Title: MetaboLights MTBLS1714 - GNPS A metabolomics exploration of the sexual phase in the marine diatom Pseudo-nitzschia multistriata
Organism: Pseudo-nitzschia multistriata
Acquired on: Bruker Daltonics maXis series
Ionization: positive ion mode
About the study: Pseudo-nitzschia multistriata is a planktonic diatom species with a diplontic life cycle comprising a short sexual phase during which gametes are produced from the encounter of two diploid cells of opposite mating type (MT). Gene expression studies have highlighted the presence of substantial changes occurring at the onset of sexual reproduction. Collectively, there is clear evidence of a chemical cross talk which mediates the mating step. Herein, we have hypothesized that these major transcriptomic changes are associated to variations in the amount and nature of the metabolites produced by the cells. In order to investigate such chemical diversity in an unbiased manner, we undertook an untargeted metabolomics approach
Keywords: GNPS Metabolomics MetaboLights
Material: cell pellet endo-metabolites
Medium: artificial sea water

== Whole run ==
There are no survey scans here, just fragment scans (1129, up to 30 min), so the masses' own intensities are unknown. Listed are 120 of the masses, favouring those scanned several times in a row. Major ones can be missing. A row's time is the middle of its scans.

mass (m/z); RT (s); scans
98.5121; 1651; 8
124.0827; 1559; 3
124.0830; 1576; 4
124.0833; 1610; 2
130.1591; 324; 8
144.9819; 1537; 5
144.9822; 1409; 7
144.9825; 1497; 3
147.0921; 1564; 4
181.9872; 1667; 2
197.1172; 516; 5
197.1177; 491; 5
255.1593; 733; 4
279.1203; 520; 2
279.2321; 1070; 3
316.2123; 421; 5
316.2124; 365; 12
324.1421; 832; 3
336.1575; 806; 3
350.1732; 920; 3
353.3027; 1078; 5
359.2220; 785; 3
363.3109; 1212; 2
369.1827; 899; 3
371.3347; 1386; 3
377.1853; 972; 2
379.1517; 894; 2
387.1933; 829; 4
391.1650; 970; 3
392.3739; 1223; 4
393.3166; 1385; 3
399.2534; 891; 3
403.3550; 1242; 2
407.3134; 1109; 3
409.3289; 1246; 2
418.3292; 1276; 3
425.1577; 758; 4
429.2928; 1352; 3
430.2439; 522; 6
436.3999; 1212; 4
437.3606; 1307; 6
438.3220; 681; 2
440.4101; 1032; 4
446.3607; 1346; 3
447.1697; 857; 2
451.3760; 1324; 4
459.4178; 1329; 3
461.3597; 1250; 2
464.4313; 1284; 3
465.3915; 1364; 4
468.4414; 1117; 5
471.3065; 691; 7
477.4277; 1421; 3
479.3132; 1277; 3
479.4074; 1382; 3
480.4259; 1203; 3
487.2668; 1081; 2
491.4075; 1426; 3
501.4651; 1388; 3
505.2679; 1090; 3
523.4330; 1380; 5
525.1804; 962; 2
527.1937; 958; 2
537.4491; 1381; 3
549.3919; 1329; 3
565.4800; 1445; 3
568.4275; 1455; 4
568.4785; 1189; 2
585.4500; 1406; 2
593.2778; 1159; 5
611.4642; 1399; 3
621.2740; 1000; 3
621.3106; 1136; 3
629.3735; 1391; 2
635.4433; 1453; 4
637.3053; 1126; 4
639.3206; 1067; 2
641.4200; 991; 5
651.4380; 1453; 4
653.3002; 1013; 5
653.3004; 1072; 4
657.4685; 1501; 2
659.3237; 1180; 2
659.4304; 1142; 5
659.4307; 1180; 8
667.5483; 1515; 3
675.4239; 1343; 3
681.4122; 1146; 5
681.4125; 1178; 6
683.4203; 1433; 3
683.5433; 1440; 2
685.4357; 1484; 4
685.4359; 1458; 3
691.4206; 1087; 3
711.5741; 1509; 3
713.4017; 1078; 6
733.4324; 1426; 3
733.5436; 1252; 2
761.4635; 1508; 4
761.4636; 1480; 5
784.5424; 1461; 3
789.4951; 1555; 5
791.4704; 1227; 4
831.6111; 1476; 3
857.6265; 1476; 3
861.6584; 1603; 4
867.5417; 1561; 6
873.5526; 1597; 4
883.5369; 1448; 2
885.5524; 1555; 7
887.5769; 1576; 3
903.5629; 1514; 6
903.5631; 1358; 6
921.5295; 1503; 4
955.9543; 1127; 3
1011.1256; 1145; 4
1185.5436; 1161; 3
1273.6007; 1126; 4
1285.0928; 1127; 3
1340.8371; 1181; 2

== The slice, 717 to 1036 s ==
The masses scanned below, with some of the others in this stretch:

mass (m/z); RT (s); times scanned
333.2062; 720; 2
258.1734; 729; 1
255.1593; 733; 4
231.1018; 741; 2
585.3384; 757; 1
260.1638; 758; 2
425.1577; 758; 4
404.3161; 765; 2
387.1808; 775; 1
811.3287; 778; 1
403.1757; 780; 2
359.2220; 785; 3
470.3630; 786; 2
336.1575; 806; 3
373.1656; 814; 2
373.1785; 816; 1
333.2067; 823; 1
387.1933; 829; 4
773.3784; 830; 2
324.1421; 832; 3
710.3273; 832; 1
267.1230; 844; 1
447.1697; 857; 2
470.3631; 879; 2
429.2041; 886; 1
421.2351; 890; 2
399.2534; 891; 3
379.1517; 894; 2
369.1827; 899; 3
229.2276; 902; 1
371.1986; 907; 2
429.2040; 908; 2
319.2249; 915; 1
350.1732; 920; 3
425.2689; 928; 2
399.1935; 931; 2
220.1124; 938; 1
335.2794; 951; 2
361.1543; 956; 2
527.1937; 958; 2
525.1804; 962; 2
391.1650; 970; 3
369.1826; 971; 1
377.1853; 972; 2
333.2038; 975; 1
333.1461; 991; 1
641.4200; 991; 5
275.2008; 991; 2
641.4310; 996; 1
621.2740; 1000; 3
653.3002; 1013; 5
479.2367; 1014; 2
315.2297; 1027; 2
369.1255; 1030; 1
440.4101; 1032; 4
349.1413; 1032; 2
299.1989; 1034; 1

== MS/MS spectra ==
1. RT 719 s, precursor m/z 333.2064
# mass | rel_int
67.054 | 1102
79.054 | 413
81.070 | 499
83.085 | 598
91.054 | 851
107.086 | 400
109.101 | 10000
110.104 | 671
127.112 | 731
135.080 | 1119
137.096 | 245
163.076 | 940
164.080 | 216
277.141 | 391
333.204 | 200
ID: Composition C20H29O4+; not identified further.
Fragment ions: 67.054 = C5H7+ | 79.054 = C6H7+ | 81.070 = C6H9+ | 83.085 = C6H11+ | 91.054 = C7H7+ | 109.101 = C8H13+ | 127.112 = C8H15O+ | 135.080 = C9H11O+ | 163.076 = C10H11O2+ | 333.204 = C20H29O4+ (precursor)

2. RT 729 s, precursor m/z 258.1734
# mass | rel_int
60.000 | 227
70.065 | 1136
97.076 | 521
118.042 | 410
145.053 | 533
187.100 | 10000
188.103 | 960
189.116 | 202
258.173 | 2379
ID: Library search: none. Tentative formulas, best first: C13H25ClN3+, score 0.08. Small ions: 97.076 C5H9N2+, 70.065 C4H8N+.

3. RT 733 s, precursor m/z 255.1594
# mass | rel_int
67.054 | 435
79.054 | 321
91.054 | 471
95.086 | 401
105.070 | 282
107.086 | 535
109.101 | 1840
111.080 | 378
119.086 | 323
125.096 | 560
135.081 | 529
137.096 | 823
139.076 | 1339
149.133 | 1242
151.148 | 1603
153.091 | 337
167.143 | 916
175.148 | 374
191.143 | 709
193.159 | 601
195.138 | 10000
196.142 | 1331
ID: Composition C14H23O4+; not identified further.
Fragment ions: 67.054 = C5H7+ | 91.054 = C7H7+ | 95.086 = C7H11+ | 107.086 = C8H11+ | 109.101 = C8H13+ | 125.096 = C8H13O+ | 135.081 = C9H11O+ | 137.096 = C9H13O+ | 139.076 = C8H11O2+ | 149.133 = C11H17+ | 151.148 = C11H19+ | 167.143 = C11H19O+ (loss of C3H4O3) | 191.143 = C13H19O+ (loss of CH2O2 + H2O) | 193.159 = C13H21O+ (loss of CH2O3) | 195.138 = C12H19O2+ (loss of C2H4O2)

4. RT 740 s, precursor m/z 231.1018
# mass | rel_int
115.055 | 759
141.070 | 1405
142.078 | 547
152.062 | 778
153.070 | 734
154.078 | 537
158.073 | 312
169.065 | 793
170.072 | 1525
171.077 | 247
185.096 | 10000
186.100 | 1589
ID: Ion C14H15O3+, likely [M+H]+ of C14H14O3; structure open. Class: Naphthalenes.
Fragment ions: 115.055 = C9H7+ | 141.070 = C11H9+ (loss of C3H6O3) | 153.070 = C12H9+ (loss of C2H6O3) | 169.065 = C12H9O+ (loss of C2H6O2) | 170.072 = C12H10O+• | 185.096 = C13H13O+ (loss of CH2O2)

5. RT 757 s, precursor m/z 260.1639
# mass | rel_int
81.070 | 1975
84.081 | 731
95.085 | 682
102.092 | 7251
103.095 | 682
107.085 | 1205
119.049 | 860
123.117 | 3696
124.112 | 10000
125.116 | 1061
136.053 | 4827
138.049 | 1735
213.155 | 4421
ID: Ion C16H22NO2+, likely [M+H]+ of C16H21NO2; structure open.
Fragment ions: 81.070 = C6H9+ | 84.081 = C5H10N+ | 95.085 = C7H11+ | 102.092 = C5H12NO+ | 107.085 = C8H11+ | 119.049 = C8H7O+ | 123.117 = C9H15+ | 124.112 = C8H14N+ | 136.053 = C8H8O2+•

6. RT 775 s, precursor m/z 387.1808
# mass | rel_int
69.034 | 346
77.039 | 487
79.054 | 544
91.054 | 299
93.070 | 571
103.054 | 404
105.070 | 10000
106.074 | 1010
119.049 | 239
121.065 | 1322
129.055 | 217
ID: [M+H]+ of C22H26O6; best candidate, uncertain: Cc1ccc(C2OC3COC(c4ccc(C)cc4)OC3C(C(O)CO)O2)cc1.
Fragment ions: 77.039 = C6H5+ | 79.054 = C6H7+ | 93.070 = C7H9+ | 103.054 = C8H7+ | 105.070 = C8H9+ | 121.065 = C8H9O+
Structure candidates for C22H26O6 [M+H]+, most likely first: Cc1ccc(C2OC3COC(c4ccc(C)cc4)OC3C(C(O)CO)O2)cc1 (0.51) | Cc1ccc(C2OCC(C3OC(c4ccc(C)cc4)OC3C(O)CO)O2)cc1 (0.05) | Cc1ccc(C2OCC(C(O)C(O)C3COC(c4ccc(C)cc4)O3)O2)cc1 (0.04) | none of these (0.40)

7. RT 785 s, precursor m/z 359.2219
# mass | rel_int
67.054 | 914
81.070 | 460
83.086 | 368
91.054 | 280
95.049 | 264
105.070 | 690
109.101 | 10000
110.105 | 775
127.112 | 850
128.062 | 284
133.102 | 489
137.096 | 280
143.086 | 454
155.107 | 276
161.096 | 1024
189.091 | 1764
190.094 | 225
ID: Ion C22H31O4+, likely [M+H]+ of C22H30O4; structure open.
Fragment ions: 67.054 = C5H7+ | 81.070 = C6H9+ | 105.070 = C8H9+ | 109.101 = C8H13+ | 127.112 = C8H15O+ | 133.102 = C10H13+ | 143.086 = C11H11+ | 161.096 = C11H13O+ | 189.091 = C12H13O2+

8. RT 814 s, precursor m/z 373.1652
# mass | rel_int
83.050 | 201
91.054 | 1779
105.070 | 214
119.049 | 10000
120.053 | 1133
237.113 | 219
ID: Ion C21H25O6+, likely [M+H]+ of C21H24O6; structure open.
Fragment ions: 91.054 = C7H7+ | 119.049 = C8H7O+
Structure candidates for C21H24O6 [M+H]+, most likely first: Cc1ccc(C(=O)OCC(CO)(CO)COC(=O)c2ccc(C)cc2)cc1 (in silico) (0.14) | none of these (0.86)

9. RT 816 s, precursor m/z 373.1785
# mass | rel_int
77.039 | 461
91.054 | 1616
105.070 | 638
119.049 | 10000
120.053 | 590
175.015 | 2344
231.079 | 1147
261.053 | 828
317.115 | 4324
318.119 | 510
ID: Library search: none. Tentative formulas, best first: C18H30O6P+, score 0.26. Neutral losses: C4H8 to 317.115. Small ions: 105.070 C8H9+, 91.054 C7H7+.

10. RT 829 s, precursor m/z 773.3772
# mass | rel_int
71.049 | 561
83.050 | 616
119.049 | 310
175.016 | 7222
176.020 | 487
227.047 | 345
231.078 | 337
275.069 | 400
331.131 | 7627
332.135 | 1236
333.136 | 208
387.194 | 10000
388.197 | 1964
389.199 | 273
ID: Possibly a dimer of the ion at 387.194. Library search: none. No confident formula. Small ions: 83.050 C5H7O+, 71.049 C4H7O+.

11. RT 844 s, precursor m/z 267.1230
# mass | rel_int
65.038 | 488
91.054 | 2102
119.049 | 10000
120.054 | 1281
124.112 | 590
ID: Ion C14H19O5+, likely [M+H]+ of C14H18O5; structure open.
Fragment ions: 65.038 = C5H5+ | 91.054 = C7H7+ | 119.049 = C8H7O+

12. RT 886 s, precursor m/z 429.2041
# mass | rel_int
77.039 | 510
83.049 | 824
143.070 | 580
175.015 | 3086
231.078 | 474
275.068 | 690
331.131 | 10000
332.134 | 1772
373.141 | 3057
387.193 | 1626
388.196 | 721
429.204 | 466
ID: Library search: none. Tentative formulas, best first: C21H34O7P+, score 0.61; C26H30NaO4+, score 0.18. Top candidate: [M+H]+ of C21H33O7P. If C21H34O7P+: assigned product ions: 387.193 C19H32O6P+, 373.141 C17H26O7P+, 331.131 C15H24O6P+, 275.068 C11H16O6P+, 231.078 C10H16O4P+, 175.015 C6H8O4P+, 143.070 C7H11O3+, 83.049 C5H7O+, 77.039 C6H5+. Neutral losses: C2H2O to 387.193, C4H8 to 373.141.

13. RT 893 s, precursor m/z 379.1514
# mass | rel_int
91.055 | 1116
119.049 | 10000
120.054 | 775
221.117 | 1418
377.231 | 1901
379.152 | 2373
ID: Ion C21H24NaO5+, likely [M+Na]+ of C21H24O5; structure open. Class: Benzene and substituted derivatives. A better scan would help confirm this.
Fragment ions: 91.055 = C7H7+ | 119.049 = C8H7O+ | 221.117 = C13H17O3+ | 379.152 = C21H24NaO5+ (precursor)

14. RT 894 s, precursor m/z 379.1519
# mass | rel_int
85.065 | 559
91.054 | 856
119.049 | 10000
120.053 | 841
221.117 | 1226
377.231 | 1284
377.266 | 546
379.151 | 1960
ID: Ion C21H24NaO5+, likely [M+Na]+ of C21H24O5; structure open. Class: Benzene and substituted derivatives.
Fragment ions: 85.065 = C5H9O+ | 91.054 = C7H7+ | 119.049 = C8H7O+ | 221.117 = C13H17O3+ | 379.151 = C21H24NaO5+ (precursor)

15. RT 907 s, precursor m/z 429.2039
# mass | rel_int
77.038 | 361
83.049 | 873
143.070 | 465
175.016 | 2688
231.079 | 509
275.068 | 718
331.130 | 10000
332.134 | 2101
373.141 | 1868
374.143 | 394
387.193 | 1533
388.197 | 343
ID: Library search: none. Tentative formulas, best first: C21H34O7P+, score 0.69; C26H30NaO4+, score 0.10. Top candidate: [M+H]+ of C21H33O7P. If C21H34O7P+: fragments: 387.193 C19H32O6P+, 373.141 C17H26O7P+, 331.130 C15H24O6P+, 275.068 C11H16O6P+, 231.079 C10H16O4P+, 175.016 C6H8O4P+, 143.070 C7H11O3+, 83.049 C5H7O+. Neutral losses: C2H2O to 387.193, C4H8 to 373.141.

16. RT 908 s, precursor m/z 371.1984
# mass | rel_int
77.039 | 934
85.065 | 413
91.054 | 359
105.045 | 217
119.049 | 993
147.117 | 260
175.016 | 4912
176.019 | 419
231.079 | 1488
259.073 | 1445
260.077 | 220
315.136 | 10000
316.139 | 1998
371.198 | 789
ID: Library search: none. Tentative formulas, best first: C19H32O5P+, score 0.33. Neutral losses: C4H8 to 315.136. Small ions: 77.039 C6H5+.

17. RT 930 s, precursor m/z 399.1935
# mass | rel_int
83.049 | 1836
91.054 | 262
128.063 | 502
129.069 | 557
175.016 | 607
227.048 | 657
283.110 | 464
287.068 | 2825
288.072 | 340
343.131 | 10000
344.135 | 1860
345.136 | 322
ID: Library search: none. Tentative formulas, best first: C25H28NaO3+, score 0.16. Neutral losses: C4H8 to 343.131. Small ions: 129.069 C10H9+, 83.049 C5H7O+.

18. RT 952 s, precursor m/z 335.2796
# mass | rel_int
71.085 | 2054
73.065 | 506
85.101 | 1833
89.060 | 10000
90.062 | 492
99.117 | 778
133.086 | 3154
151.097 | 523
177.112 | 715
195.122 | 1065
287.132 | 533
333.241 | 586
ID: [M+H]+ of C18H38O5; a weak lead is 2-[2-[2-(2-decoxyethoxy)ethoxy]ethoxy]ethanol, CCCCCCCCCCOCCOCCOCCOCCO or something close to it. Class: Organooxygen compounds.
Fragment ions: 71.085 = C5H11+ | 73.065 = C4H9O+ | 85.101 = C6H13+ | 99.117 = C7H15+ | 151.097 = C6H15O4+ | 195.122 = C8H19O5+

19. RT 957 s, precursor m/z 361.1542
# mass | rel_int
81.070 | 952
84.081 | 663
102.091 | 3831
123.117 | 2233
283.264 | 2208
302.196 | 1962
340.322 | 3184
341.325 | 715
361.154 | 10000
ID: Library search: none. No confident formula. Small ions: 123.117 C9H15+, 102.091 C5H12NO+, 84.081 C5H10N+, 81.070 C6H9+.

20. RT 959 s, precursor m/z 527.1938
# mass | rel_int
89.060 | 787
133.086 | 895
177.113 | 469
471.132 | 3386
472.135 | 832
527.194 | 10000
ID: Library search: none. No confident formula. Neutral losses: C4H8 to 471.132. Small ions: 133.086 C6H13O3+, 89.060 C4H9O2+.

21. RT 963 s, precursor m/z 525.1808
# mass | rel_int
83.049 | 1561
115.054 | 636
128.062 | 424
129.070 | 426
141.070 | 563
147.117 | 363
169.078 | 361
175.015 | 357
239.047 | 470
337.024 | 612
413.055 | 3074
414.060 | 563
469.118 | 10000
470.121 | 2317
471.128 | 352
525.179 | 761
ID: Ion C25H35O8P2+, likely [M+H]+ of C25H34O8P2; structure open.
Fragment ions: 83.049 = C5H7O+ | 115.054 = C9H7+ | 129.070 = C10H9+ | 141.070 = C11H9+ | 239.047 = C11H12O4P+ | 337.024 = C11H15O8P2+ | 413.055 = C17H19O8P2+ | 469.118 = C21H27O8P2+ (loss of C4H8) | 525.179 = C25H35O8P2+ (precursor)
Structure candidates for C25H34O8P2 [M+H]+, most likely first: CC(C)(C)c1ccc(OP2(=O)OCC3(CO2)COP(=O)(Oc2ccc(C(C)(C)C)cc2)OC3)cc1 (in silico) (0.12) | CC(C)(C)c1ccccc1OP1(=O)OCC2(CO1)COP(=O)(Oc1ccccc1C(C)(C)C)OC2 (in silico) (0.05) | none of these (0.83)

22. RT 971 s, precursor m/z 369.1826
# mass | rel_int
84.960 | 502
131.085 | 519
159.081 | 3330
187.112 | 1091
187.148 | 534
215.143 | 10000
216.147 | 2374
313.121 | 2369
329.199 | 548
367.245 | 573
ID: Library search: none. Tentative formulas, best first: C24H26NaO2+, score 0.10. Neutral losses: C4H8 to 313.121. Small ions: 131.085 C10H11+.

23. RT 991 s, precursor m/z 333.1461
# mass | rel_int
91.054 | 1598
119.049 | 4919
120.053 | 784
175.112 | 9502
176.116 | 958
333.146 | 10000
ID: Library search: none. Tentative formulas, best first: C17H21N2O5+, score 0.19. Small ions: 91.054 C7H7+.

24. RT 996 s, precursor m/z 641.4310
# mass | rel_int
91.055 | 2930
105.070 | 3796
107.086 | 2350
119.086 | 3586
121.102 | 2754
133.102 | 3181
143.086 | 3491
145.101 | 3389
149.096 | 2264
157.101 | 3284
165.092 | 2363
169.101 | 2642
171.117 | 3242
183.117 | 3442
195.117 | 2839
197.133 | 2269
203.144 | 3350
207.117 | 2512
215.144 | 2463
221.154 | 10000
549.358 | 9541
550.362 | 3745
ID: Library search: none. Tentative formulas, best first: C32H67O8P2+, score 0.14. Small ions: 171.117 C13H15+, 169.101 C13H13+, 157.101 C12H13+, 149.096 C10H13O+, 145.101 C11H13+, 143.086 C11H11+, 133.102 C10H13+, 121.102 C9H13+, 119.086 C9H11+, 107.086 C8H11+, 105.070 C8H9+, 91.055 C7H7+.

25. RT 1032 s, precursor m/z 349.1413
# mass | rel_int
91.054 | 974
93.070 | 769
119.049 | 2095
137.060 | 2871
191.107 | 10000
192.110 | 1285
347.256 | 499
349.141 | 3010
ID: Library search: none. Tentative formulas, best first: C20H22NaO4+, score 0.20. Small ions: 93.070 C7H9+, 91.054 C7H7+.

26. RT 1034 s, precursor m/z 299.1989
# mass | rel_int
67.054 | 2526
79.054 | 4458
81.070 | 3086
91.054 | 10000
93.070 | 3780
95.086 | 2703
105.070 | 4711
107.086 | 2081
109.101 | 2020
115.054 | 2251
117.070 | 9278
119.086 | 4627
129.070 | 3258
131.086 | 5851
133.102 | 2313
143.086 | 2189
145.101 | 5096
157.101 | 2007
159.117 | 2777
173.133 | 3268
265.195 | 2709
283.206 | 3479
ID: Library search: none. No confident formula. Small ions: 173.133 C13H17+, 159.117 C12H15+, 157.101 C12H13+, 145.101 C11H13+, 143.086 C11H11+, 133.102 C10H13+, 131.086 C10H11+, 129.070 C10H9+, 119.086 C9H11+, 117.070 C9H9+, 115.054 C9H7+, 109.101 C8H13+, 107.086 C8H11+, 105.070 C8H9+, 95.086 C7H11+, 93.070 C7H9+, 91.054 C7H7+, 81.070 C6H9+, 79.054 C6H7+, 67.054 C5H7+.

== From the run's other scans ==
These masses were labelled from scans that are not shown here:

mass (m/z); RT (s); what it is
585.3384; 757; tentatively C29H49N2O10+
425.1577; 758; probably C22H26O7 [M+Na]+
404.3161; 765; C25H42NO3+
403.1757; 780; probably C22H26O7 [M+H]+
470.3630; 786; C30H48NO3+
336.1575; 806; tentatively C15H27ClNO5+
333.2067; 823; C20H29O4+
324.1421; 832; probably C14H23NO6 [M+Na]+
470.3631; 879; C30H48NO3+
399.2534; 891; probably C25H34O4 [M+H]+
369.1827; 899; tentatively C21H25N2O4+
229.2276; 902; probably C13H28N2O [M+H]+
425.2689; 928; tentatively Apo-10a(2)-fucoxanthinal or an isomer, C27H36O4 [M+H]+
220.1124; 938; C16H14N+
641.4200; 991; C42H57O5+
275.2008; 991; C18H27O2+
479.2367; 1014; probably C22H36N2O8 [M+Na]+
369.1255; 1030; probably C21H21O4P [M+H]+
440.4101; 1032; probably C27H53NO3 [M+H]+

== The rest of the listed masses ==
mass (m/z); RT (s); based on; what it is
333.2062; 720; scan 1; C20H29O4+
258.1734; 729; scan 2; unlabelled
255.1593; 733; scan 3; C14H23O4+
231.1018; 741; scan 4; probably C14H14O3 [M+H]+
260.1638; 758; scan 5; probably C16H21NO2 [M+H]+
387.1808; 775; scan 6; tentatively Cc1ccc(C2OC3COC(c4ccc(C)cc4)OC3C(C(O)CO)O2)cc1, C22H26O6 [M+H]+
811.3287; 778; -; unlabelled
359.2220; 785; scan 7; probably C22H30O4 [M+H]+
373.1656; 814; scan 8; probably C21H24O6 [M+H]+
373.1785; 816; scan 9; unlabelled
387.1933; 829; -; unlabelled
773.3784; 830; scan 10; unlabelled
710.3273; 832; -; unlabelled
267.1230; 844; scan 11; probably C14H18O5 [M+H]+
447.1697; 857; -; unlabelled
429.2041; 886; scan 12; unlabelled
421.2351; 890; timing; probably [M+Na]+ of the molecule that gives 399.2534 (C25H34O4)
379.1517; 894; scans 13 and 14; probably C21H24O5 [M+Na]+
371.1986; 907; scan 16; unlabelled
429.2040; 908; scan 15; unlabelled
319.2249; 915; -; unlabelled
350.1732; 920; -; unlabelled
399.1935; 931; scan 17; unlabelled
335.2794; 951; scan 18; tentatively 2-[2-[2-(2-decoxyethoxy)ethoxy]ethoxy]ethanol or an isomer, C18H38O5 [M+H]+, usually a lab contaminant
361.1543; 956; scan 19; unlabelled
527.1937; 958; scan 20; unlabelled
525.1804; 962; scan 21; probably C25H34O8P2 [M+H]+
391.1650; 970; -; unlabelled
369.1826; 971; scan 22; unlabelled
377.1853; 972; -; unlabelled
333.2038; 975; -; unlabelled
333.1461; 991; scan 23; unlabelled
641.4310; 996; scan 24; unlabelled
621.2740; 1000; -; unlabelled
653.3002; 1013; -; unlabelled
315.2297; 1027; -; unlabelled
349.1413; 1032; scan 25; unlabelled
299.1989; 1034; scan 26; unlabelled

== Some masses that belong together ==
- At 891 s, 2 masses probably come from one molecule, C25H34O4: 399.2534 [M+H]+ and 421.2351 [M+Na]+.